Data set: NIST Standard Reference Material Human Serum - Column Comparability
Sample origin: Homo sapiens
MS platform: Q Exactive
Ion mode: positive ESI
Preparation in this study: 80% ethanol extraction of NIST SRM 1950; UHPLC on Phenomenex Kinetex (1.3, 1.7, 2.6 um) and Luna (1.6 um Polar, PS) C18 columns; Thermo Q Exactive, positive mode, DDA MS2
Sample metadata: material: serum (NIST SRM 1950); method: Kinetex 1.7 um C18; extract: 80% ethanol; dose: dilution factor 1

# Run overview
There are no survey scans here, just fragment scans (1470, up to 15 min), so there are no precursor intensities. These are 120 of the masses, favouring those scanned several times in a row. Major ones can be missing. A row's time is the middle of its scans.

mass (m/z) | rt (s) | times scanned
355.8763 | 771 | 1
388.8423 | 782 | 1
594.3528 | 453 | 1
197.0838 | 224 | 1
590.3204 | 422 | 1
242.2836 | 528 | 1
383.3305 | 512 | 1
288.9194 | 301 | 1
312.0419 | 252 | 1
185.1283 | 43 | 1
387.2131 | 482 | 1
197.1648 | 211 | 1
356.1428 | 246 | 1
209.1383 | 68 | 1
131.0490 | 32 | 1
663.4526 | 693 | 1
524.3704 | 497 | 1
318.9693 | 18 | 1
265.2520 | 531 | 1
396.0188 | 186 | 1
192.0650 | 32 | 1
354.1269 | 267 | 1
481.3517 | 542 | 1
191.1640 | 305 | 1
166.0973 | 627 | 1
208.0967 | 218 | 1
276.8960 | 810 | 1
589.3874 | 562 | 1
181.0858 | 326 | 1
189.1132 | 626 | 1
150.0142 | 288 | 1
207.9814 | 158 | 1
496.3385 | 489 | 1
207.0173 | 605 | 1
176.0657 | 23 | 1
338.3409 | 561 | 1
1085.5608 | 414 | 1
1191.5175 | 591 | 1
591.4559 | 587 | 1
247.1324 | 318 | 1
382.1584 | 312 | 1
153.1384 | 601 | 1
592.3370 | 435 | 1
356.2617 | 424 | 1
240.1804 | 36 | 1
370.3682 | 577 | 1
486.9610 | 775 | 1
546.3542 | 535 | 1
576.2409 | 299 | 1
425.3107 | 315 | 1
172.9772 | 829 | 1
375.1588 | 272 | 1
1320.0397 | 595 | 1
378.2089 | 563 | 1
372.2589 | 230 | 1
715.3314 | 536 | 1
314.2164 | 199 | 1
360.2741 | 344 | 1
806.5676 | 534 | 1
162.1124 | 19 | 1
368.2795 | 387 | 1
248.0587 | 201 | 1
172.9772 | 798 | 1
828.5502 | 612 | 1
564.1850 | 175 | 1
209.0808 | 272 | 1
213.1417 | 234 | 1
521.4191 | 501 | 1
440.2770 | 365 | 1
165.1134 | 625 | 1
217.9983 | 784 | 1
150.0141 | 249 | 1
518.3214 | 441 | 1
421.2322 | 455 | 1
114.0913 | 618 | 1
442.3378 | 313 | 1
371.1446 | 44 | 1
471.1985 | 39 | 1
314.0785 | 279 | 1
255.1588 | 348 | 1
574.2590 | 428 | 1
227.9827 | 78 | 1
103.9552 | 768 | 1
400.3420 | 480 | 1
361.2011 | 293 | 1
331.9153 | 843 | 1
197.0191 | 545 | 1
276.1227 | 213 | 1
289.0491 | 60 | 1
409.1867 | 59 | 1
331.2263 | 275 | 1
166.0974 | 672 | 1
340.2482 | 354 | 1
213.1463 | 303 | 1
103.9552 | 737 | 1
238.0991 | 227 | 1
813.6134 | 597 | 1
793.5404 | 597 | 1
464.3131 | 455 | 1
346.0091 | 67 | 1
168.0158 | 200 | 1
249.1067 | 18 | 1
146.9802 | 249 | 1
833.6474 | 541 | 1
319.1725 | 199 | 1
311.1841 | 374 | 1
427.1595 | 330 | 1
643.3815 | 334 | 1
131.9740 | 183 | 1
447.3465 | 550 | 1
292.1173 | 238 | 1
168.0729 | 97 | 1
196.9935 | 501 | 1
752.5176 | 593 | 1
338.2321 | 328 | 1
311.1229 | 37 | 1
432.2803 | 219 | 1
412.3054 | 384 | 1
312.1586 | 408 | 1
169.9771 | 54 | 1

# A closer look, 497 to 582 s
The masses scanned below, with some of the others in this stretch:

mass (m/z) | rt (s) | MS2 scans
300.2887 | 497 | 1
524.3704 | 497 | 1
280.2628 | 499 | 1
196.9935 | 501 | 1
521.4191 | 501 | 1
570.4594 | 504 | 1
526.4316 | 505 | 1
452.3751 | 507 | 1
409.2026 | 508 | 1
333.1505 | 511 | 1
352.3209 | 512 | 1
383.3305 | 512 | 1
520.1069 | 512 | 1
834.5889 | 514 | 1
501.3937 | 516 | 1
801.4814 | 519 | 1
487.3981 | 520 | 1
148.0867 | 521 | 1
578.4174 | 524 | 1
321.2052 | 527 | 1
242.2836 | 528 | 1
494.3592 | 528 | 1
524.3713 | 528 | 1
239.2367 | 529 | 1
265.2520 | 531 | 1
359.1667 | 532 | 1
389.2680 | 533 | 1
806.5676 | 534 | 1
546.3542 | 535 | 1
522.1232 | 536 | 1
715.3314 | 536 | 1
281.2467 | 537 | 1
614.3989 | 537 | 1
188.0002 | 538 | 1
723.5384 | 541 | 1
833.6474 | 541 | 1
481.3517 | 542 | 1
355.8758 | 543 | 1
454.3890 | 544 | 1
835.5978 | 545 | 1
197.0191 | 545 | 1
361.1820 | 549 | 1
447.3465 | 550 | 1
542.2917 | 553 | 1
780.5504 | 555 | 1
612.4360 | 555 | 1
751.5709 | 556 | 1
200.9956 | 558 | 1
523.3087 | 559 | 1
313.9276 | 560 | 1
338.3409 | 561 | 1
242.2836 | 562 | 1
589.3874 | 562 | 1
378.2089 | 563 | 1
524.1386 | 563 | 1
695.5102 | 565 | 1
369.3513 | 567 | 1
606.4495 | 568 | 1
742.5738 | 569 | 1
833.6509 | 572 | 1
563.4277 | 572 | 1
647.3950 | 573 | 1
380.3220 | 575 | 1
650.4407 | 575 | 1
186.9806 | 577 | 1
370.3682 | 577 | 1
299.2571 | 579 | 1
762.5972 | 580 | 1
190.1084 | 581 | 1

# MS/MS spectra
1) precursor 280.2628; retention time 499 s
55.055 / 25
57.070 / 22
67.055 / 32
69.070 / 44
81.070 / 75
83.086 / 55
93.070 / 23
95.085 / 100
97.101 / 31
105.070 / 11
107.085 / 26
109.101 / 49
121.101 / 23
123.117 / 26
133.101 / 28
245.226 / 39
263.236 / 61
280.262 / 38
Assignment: The ion is C18H34NO+.
Fragment ions:
280.262 precursor
263.236 C18H31O+ loss of NH3
245.226 C18H29+ loss of H2O + NH3
133.101 C10H13+
123.117 C9H15+ loss of C9H19NO
121.101 C9H13+ loss of C9H21NO
109.101 C8H13+ loss of C10H21NO
107.085 C8H11+ loss of C10H23NO
105.070 C8H9+
97.101 C7H13+ loss of C11H21NO
95.085 C7H11+ loss of C11H23NO
93.070 C7H9+ loss of C11H25NO
83.086 C6H11+ loss of C12H23NO
81.070 C6H9+ loss of C12H25NO
69.070 C5H9+
67.055 C5H7+
57.070 C4H9+
55.055 C4H7+

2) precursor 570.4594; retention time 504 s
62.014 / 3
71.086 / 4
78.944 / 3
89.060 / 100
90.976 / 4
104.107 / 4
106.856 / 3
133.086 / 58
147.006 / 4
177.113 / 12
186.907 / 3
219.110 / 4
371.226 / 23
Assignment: Likely formula C29H60O9 ([M+NH4]+, ion C29H64NO9+).
Fragment ions:
371.226 C16H35O9+ loss of C13H29N
177.113 C8H17O4+
133.086 C6H13O3+
89.060 C4H9O2+
Structure candidates for C29H60O9 [M+NH4]+, most likely first:
26% CCCCCCCCCCCC(C)OCCOCCOCCOCCOCCOCCOCCOCCO
14% CCCCCCCCCCCCCOCCOCCOCCOCCOCCOCCOCCOCCO
4% CCCCCCCCCCC(CC)OCCOCCOCCOCCOCCOCCOCCOCCO (in silico)
3% CCCCCCC(CCCCCC)OCCOCCOCCOCCOCCOCCOCCOCCO (in silico)
53% something else

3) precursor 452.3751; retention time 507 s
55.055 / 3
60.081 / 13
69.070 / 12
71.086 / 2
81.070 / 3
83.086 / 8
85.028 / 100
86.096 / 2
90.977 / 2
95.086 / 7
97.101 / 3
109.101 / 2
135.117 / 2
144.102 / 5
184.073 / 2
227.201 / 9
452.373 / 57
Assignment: The ion is C27H50NO4+.
Fragment ions:
452.373 precursor
227.201 C14H27O2+
144.102 C7H14NO2+
95.086 C7H11+
85.028 C4H5O2+
83.086 C6H11+
69.070 C5H9+
60.081 C3H10N+

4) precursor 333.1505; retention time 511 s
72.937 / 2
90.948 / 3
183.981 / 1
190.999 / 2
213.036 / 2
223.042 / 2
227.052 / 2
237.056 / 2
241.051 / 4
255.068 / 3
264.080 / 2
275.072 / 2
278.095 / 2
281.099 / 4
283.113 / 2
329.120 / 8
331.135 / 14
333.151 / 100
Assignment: Formula: undetermined. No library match.

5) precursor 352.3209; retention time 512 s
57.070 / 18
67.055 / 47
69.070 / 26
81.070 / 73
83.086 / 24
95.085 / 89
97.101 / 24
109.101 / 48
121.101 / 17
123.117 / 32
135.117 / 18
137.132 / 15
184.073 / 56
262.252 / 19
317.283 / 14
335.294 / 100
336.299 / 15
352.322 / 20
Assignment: Formula C22H41NO2 ([M+H]+), rings plus double bonds: 3. No structure assigned.
Fragment ions:
352.322 precursor
335.294 C22H39O2+ loss of NH3
317.283 C22H37O+ loss of H2O + NH3
262.252 C18H32N+ loss of C4H10O2
137.132 C10H17+
135.117 C10H15+
123.117 C9H15+
121.101 C9H13+
109.101 C8H13+
97.101 C7H13+
95.085 C7H11+
83.086 C6H11+
81.070 C6H9+
69.070 C5H9+
67.055 C5H7+
57.070 C4H9+

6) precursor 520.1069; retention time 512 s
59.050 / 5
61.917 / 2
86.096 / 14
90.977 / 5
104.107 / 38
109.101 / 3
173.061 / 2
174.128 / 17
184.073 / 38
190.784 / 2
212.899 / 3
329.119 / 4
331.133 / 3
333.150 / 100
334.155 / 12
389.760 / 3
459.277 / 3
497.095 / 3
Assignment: By mass alone: 174.128 C12H16N+, 104.107 C5H14NO+, 86.096 C5H12N+. Commonly read as 104.107 (choline), though other structures fit. Formula: undetermined. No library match.

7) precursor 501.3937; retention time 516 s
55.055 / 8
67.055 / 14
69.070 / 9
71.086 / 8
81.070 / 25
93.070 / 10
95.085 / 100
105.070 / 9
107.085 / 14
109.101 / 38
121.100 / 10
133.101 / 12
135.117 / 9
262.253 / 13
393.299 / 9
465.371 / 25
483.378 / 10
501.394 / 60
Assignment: The ion is C32H53O4+.
Fragment ions:
501.394 precursor
465.371 C32H49O2+ loss of 2 H2O
393.299 C24H41O4+ loss of C8H12
135.117 C10H15+
133.101 C10H13+
121.100 C9H13+
109.101 C8H13+
107.085 C8H11+
105.070 C8H9+
95.085 C7H11+
93.070 C7H9+
81.070 C6H9+
71.086 C5H11+
69.070 C5H9+
67.055 C5H7+
55.055 C4H7+

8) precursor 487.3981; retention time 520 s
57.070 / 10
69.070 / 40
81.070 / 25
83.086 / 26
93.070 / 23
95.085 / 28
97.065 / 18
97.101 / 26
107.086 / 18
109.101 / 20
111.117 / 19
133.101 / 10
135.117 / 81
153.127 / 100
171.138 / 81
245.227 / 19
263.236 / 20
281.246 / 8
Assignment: Likely formula C28H54O6 ([M+H]+, ion C28H55O6+).
Fragment ions:
263.236 C18H31O+
245.227 C18H29+
171.138 C10H19O2+
153.127 C10H17O+
135.117 C10H15+
133.101 C10H13+
111.117 C8H15+
109.101 C8H13+
107.086 C8H11+
97.101 C7H13+
97.065 C6H9O+
95.085 C7H11+
93.070 C7H9+
83.086 C6H11+
81.070 C6H9+
69.070 C5H9+
57.070 C4H9+

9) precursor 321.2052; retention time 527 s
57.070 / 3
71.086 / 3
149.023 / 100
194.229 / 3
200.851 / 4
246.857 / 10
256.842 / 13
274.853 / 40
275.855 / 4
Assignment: Likely formula C19H28O4 ([M+H]+, ion C19H29O4+). Class: Benzene and substituted derivatives.
Fragment ions:
149.023 C8H5O3+ loss of C11H24O
Structure candidates for C19H28O4 [M+H]+, most likely first:
16% 2-undecoxycarbonylbenzoic acid, CCCCCCCCCCCOC(=O)c1ccccc1C(=O)O
9% 2-(8-methyldecoxycarbonyl)benzoic acid, CCC(C)CCCCCCCOC(=O)c1ccccc1C(=O)O
7% 2-(2-methyldecoxycarbonyl)benzoic acid, CCCCCCCCC(C)COC(=O)c1ccccc1C(=O)O
5% 2-(2-methyldecan-3-yloxycarbonyl)benzoic acid, CCCCCCCC(OC(=O)c1ccccc1C(=O)O)C(C)C
63% something else

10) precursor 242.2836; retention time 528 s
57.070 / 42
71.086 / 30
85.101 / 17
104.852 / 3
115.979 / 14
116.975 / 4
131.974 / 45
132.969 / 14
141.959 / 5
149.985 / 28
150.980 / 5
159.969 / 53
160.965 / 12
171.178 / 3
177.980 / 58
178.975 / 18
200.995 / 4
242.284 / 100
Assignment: Likely inorganic or metal-containing ion.

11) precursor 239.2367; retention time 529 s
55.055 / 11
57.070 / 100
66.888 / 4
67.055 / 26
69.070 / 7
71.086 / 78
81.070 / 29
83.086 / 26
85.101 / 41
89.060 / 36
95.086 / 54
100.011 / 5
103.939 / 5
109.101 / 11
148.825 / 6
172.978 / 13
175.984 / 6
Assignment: The ion is C16H31O+.
Fragment ions:
109.101 C8H13+ loss of C8H18O
95.086 C7H11+ loss of C9H20O
85.101 C6H13+ loss of C10H18O
83.086 C6H11+ loss of C10H20O
81.070 C6H9+ loss of C10H22O
71.086 C5H11+ loss of C11H20O
69.070 C5H9+ loss of C11H22O
67.055 C5H7+ loss of C11H24O
57.070 C4H9+ loss of C12H22O
55.055 C4H7+ loss of C12H24O

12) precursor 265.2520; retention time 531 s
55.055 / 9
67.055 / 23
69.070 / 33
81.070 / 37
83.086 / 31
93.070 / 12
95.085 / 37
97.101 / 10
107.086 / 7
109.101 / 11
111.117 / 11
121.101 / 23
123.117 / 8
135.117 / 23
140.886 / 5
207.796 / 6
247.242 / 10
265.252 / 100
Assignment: The ion is C18H33O+.
Fragment ions:
265.252 precursor
247.242 C18H31+ loss of H2O
135.117 C10H15+ loss of C8H18O
123.117 C9H15+ loss of C9H18O
121.101 C9H13+ loss of C9H20O
111.117 C8H15+ loss of C10H18O
109.101 C8H13+ loss of C10H20O
107.086 C8H11+ loss of C10H22O
97.101 C7H13+ loss of C11H20O
95.085 C7H11+ loss of C11H22O
93.070 C7H9+ loss of C11H24O
83.086 C6H11+ loss of C12H22O
81.070 C6H9+ loss of C12H24O
69.070 C5H9+ loss of C13H24O
67.055 C5H7+ loss of C13H26O
55.055 C4H7+

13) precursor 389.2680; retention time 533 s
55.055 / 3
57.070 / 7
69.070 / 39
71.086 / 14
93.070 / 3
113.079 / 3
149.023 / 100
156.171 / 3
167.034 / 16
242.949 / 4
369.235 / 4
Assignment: The ion is C24H37O4+.
Fragment ions:
167.034 C8H7O4+
149.023 C8H5O3+
71.086 C5H11+
69.070 C5H9+
57.070 C4H9+

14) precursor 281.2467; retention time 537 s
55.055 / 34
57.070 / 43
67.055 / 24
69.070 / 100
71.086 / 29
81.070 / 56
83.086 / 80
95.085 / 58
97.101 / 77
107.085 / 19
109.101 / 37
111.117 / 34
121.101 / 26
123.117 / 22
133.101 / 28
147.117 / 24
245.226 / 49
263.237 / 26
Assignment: The ion is C18H33O2+.
Fragment ions:
263.237 C18H31O+ loss of H2O
245.226 C18H29+ loss of 2 H2O
147.117 C11H15+
133.101 C10H13+
123.117 C9H15+ loss of C9H18O2
121.101 C9H13+ loss of C9H20O2
111.117 C8H15+ loss of C10H18O2
109.101 C8H13+ loss of C10H20O2
107.085 C8H11+ loss of C10H22O2
97.101 C7H13+ loss of C11H20O2
95.085 C7H11+ loss of C11H22O2
83.086 C6H11+ loss of C12H22O2
81.070 C6H9+
71.086 C5H11+
69.070 C5H9+
67.055 C5H7+
57.070 C4H9+
55.055 C4H7+

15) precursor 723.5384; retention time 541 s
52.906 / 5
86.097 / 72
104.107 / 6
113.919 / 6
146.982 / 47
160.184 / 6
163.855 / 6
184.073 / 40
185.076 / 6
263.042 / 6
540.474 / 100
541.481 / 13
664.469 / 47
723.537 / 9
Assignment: Likely formula C39H77N2O6P ([M+Na]+, ion C39H77N2NaO6P+).
Fragment ions:
723.537 precursor
664.469 C36H68NNaO6P+ loss of C3H9N
540.474 C34H63NNaO2+ loss of C5H14NO4P
146.982 C2H5NaO4P+
104.107 C5H14NO+
86.097 C5H12N+

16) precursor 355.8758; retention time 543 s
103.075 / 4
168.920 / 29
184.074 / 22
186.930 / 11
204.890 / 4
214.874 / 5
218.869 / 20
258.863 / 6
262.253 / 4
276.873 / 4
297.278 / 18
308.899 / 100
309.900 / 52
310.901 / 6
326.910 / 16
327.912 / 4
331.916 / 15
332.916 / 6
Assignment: Likely inorganic or metal-containing ion.

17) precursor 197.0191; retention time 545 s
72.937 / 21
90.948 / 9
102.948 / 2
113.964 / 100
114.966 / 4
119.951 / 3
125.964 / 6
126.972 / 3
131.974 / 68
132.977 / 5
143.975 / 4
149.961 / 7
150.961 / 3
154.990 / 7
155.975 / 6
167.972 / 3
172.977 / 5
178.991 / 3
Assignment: Likely inorganic or metal-containing ion.

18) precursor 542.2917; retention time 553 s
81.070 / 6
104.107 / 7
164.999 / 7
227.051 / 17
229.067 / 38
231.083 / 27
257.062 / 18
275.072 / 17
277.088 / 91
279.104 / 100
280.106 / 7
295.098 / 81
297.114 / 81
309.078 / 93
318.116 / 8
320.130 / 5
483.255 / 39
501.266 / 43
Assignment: By mass alone: 104.107 C5H14NO+, 81.070 C6H9+. Formula: undetermined. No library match.

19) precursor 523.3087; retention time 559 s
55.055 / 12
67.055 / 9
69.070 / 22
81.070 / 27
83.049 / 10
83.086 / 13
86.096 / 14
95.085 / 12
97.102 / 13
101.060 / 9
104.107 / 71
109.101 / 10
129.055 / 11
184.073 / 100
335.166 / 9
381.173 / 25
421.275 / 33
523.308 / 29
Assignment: By mass alone: 129.055 C6H9O3+, 109.101 C8H13+, 104.107 C5H14NO+, 101.060 C5H9O2+, 97.102 C7H13+, 95.085 C7H11+, 86.096 C5H12N+, 83.086 C6H11+, 83.049 C5H7O+, 81.070 C6H9+, 69.070 C5H9+, 67.055 C5H7+, 55.055 C4H7+. Commonly read as 104.107 (choline), though other structures fit. Formula: undetermined. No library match.

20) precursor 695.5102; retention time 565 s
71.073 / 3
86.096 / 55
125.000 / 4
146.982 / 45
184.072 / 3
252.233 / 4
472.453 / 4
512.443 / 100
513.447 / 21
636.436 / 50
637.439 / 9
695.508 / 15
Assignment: Likely formula C37H73N2O6P ([M+Na]+, ion C37H73N2NaO6P+).
Fragment ions:
695.508 precursor
636.436 C34H64NNaO6P+ loss of C3H9N
512.443 C32H59NNaO2+ loss of C5H14NO4P
146.982 C2H5NaO4P+
86.096 C5H12N+

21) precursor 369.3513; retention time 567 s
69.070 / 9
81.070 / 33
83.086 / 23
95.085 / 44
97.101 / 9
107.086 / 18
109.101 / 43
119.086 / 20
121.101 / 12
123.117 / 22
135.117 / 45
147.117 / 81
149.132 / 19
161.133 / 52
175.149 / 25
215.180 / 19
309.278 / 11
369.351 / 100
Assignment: The ion is C27H45+.
Fragment ions:
369.351 precursor
215.180 C16H23+ loss of C11H22
175.149 C13H19+ loss of C14H26
161.133 C12H17+
149.132 C11H17+
147.117 C11H15+
135.117 C10H15+
123.117 C9H15+
121.101 C9H13+
119.086 C9H11+
109.101 C8H13+
107.086 C8H11+
97.101 C7H13+
95.085 C7H11+
83.086 C6H11+
81.070 C6H9+
69.070 C5H9+

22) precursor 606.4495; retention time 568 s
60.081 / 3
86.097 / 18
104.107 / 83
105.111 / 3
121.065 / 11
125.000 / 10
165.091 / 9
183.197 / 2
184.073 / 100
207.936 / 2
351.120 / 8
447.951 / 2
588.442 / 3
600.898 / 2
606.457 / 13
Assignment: lysophosphatidylcholine; LPC 24:1; C32H64NO7P; [M+H]+. The chain is known only by its carbons and double bonds.
Fragment ions:
184.073 C5H15NO4P+
165.091 C10H13O2+
125.000 C2H6O4P+
121.065 C8H9O+
104.107 C5H14NO+
86.097 C5H12N+

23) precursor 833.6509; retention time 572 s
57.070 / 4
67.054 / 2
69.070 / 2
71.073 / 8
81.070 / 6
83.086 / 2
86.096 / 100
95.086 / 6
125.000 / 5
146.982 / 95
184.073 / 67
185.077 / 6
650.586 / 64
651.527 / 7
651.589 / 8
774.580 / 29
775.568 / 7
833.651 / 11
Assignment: Likely formula C47H91N2O6P ([M+Na]+, ion C47H91N2NaO6P+).
Fragment ions:
833.651 precursor
774.580 C44H82NNaO6P+ loss of C3H9N
146.982 C2H5NaO4P+
95.086 C7H11+
86.096 C5H12N+
81.070 C6H9+
57.070 C4H9+

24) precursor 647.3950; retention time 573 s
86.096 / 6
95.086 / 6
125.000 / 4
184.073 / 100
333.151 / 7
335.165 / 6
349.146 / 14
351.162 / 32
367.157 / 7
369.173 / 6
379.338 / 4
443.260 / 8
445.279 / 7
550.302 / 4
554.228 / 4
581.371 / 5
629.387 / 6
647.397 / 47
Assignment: By mass alone: 95.086 C7H11+, 86.096 C5H12N+. Formula: undetermined. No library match.

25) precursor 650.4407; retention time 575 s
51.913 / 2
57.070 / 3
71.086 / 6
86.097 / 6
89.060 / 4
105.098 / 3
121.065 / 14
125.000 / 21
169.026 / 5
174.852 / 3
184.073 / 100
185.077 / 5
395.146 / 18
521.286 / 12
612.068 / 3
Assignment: Likely formula C33H64NO9P ([M+H]+, ion C33H65NO9P+).
Fragment ions:
521.286 C25H46O9P+ loss of C8H19N
395.146 C16H28O9P+
184.073 C5H15NO4P+
169.026 C4H10O5P+
125.000 C2H6O4P+
121.065 C8H9O+
86.097 C5H12N+
71.086 C5H11+

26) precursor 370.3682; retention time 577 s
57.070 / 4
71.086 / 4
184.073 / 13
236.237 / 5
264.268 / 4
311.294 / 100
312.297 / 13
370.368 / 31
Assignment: Tentatively Choline stearate, CCCCCCCCCCCCCCCCCC(=O)OCC[N+](C)(C)C or a related isomer (C23H48NO2, [M]+).
Fragment ions:
370.368 precursor
311.294 C20H39O2+ loss of C3H9N
Structure candidates for C23H48NO2 [M]+, most likely first:
46% Choline stearate, CCCCCCCCCCCCCCCCCC(=O)OCC[N+](C)(C)C
54% something else

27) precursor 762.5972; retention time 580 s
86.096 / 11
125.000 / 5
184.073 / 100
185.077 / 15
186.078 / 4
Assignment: [M+H]+ of PC 34:0, C42H84NO8P (rule-based lipid annotation).
Fragment ions:
184.073 C5H15NO4P+
125.000 C2H6O4P+
86.096 C5H12N+

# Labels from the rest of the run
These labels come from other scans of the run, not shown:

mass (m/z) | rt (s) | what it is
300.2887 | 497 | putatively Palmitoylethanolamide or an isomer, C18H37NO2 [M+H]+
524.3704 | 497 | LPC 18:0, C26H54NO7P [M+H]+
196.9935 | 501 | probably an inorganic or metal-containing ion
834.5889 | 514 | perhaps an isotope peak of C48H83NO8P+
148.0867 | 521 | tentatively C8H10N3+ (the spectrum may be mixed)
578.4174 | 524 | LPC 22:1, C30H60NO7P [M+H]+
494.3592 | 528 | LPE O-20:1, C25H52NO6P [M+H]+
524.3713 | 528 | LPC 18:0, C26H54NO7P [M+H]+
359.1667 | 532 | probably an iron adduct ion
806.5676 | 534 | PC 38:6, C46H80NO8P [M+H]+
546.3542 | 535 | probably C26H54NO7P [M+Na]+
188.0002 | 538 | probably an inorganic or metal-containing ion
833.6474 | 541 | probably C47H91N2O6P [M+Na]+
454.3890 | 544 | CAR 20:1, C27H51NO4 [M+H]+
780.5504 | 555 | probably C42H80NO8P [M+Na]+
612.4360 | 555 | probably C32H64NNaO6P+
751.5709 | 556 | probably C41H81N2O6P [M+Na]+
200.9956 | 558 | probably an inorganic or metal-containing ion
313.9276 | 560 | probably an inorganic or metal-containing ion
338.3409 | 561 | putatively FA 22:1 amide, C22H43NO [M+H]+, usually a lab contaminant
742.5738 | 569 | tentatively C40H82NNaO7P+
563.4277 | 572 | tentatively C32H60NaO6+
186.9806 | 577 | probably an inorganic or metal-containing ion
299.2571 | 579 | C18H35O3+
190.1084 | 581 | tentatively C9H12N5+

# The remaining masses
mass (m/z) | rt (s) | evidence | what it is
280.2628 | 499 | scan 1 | C18H34NO+
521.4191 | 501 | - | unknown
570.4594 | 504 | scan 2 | probably C29H60O9 [M+NH4]+
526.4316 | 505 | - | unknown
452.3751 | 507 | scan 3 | C27H50NO4+
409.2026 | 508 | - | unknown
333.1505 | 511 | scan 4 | unknown
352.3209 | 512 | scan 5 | probably C22H41NO2 [M+H]+
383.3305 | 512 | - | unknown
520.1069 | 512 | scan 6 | unknown
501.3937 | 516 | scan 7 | C32H53O4+
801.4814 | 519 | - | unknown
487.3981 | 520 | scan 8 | probably C28H54O6 [M+H]+
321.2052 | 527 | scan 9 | probably C19H28O4 [M+H]+
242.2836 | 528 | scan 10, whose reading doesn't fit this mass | unknown
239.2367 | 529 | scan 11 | C16H31O+
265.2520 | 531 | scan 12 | C18H33O+
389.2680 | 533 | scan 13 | C24H37O4+
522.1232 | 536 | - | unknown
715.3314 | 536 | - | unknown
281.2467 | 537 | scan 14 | C18H33O2+
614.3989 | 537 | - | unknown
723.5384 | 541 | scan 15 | probably C39H77N2O6P [M+Na]+
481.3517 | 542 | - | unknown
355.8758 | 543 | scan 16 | probably an inorganic or metal-containing ion
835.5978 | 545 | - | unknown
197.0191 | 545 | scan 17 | probably an inorganic or metal-containing ion
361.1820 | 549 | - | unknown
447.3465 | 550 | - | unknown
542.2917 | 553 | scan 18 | unknown
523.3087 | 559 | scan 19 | unknown
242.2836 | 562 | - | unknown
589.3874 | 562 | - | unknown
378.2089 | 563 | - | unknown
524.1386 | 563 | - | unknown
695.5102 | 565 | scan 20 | probably C37H73N2O6P [M+Na]+
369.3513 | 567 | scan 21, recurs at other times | C27H45+ (perhaps background, or a peak's tail)
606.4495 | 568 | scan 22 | LPC 24:1, C32H64NO7P [M+H]+
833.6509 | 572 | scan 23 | probably C47H91N2O6P [M+Na]+
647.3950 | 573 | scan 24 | unknown
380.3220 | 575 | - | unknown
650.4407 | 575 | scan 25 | probably C33H64NO9P [M+H]+
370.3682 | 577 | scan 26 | tentatively Choline stearate or an isomer, C23H48NO2 [M]+
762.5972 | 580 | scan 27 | PC 34:0, C42H84NO8P [M+H]+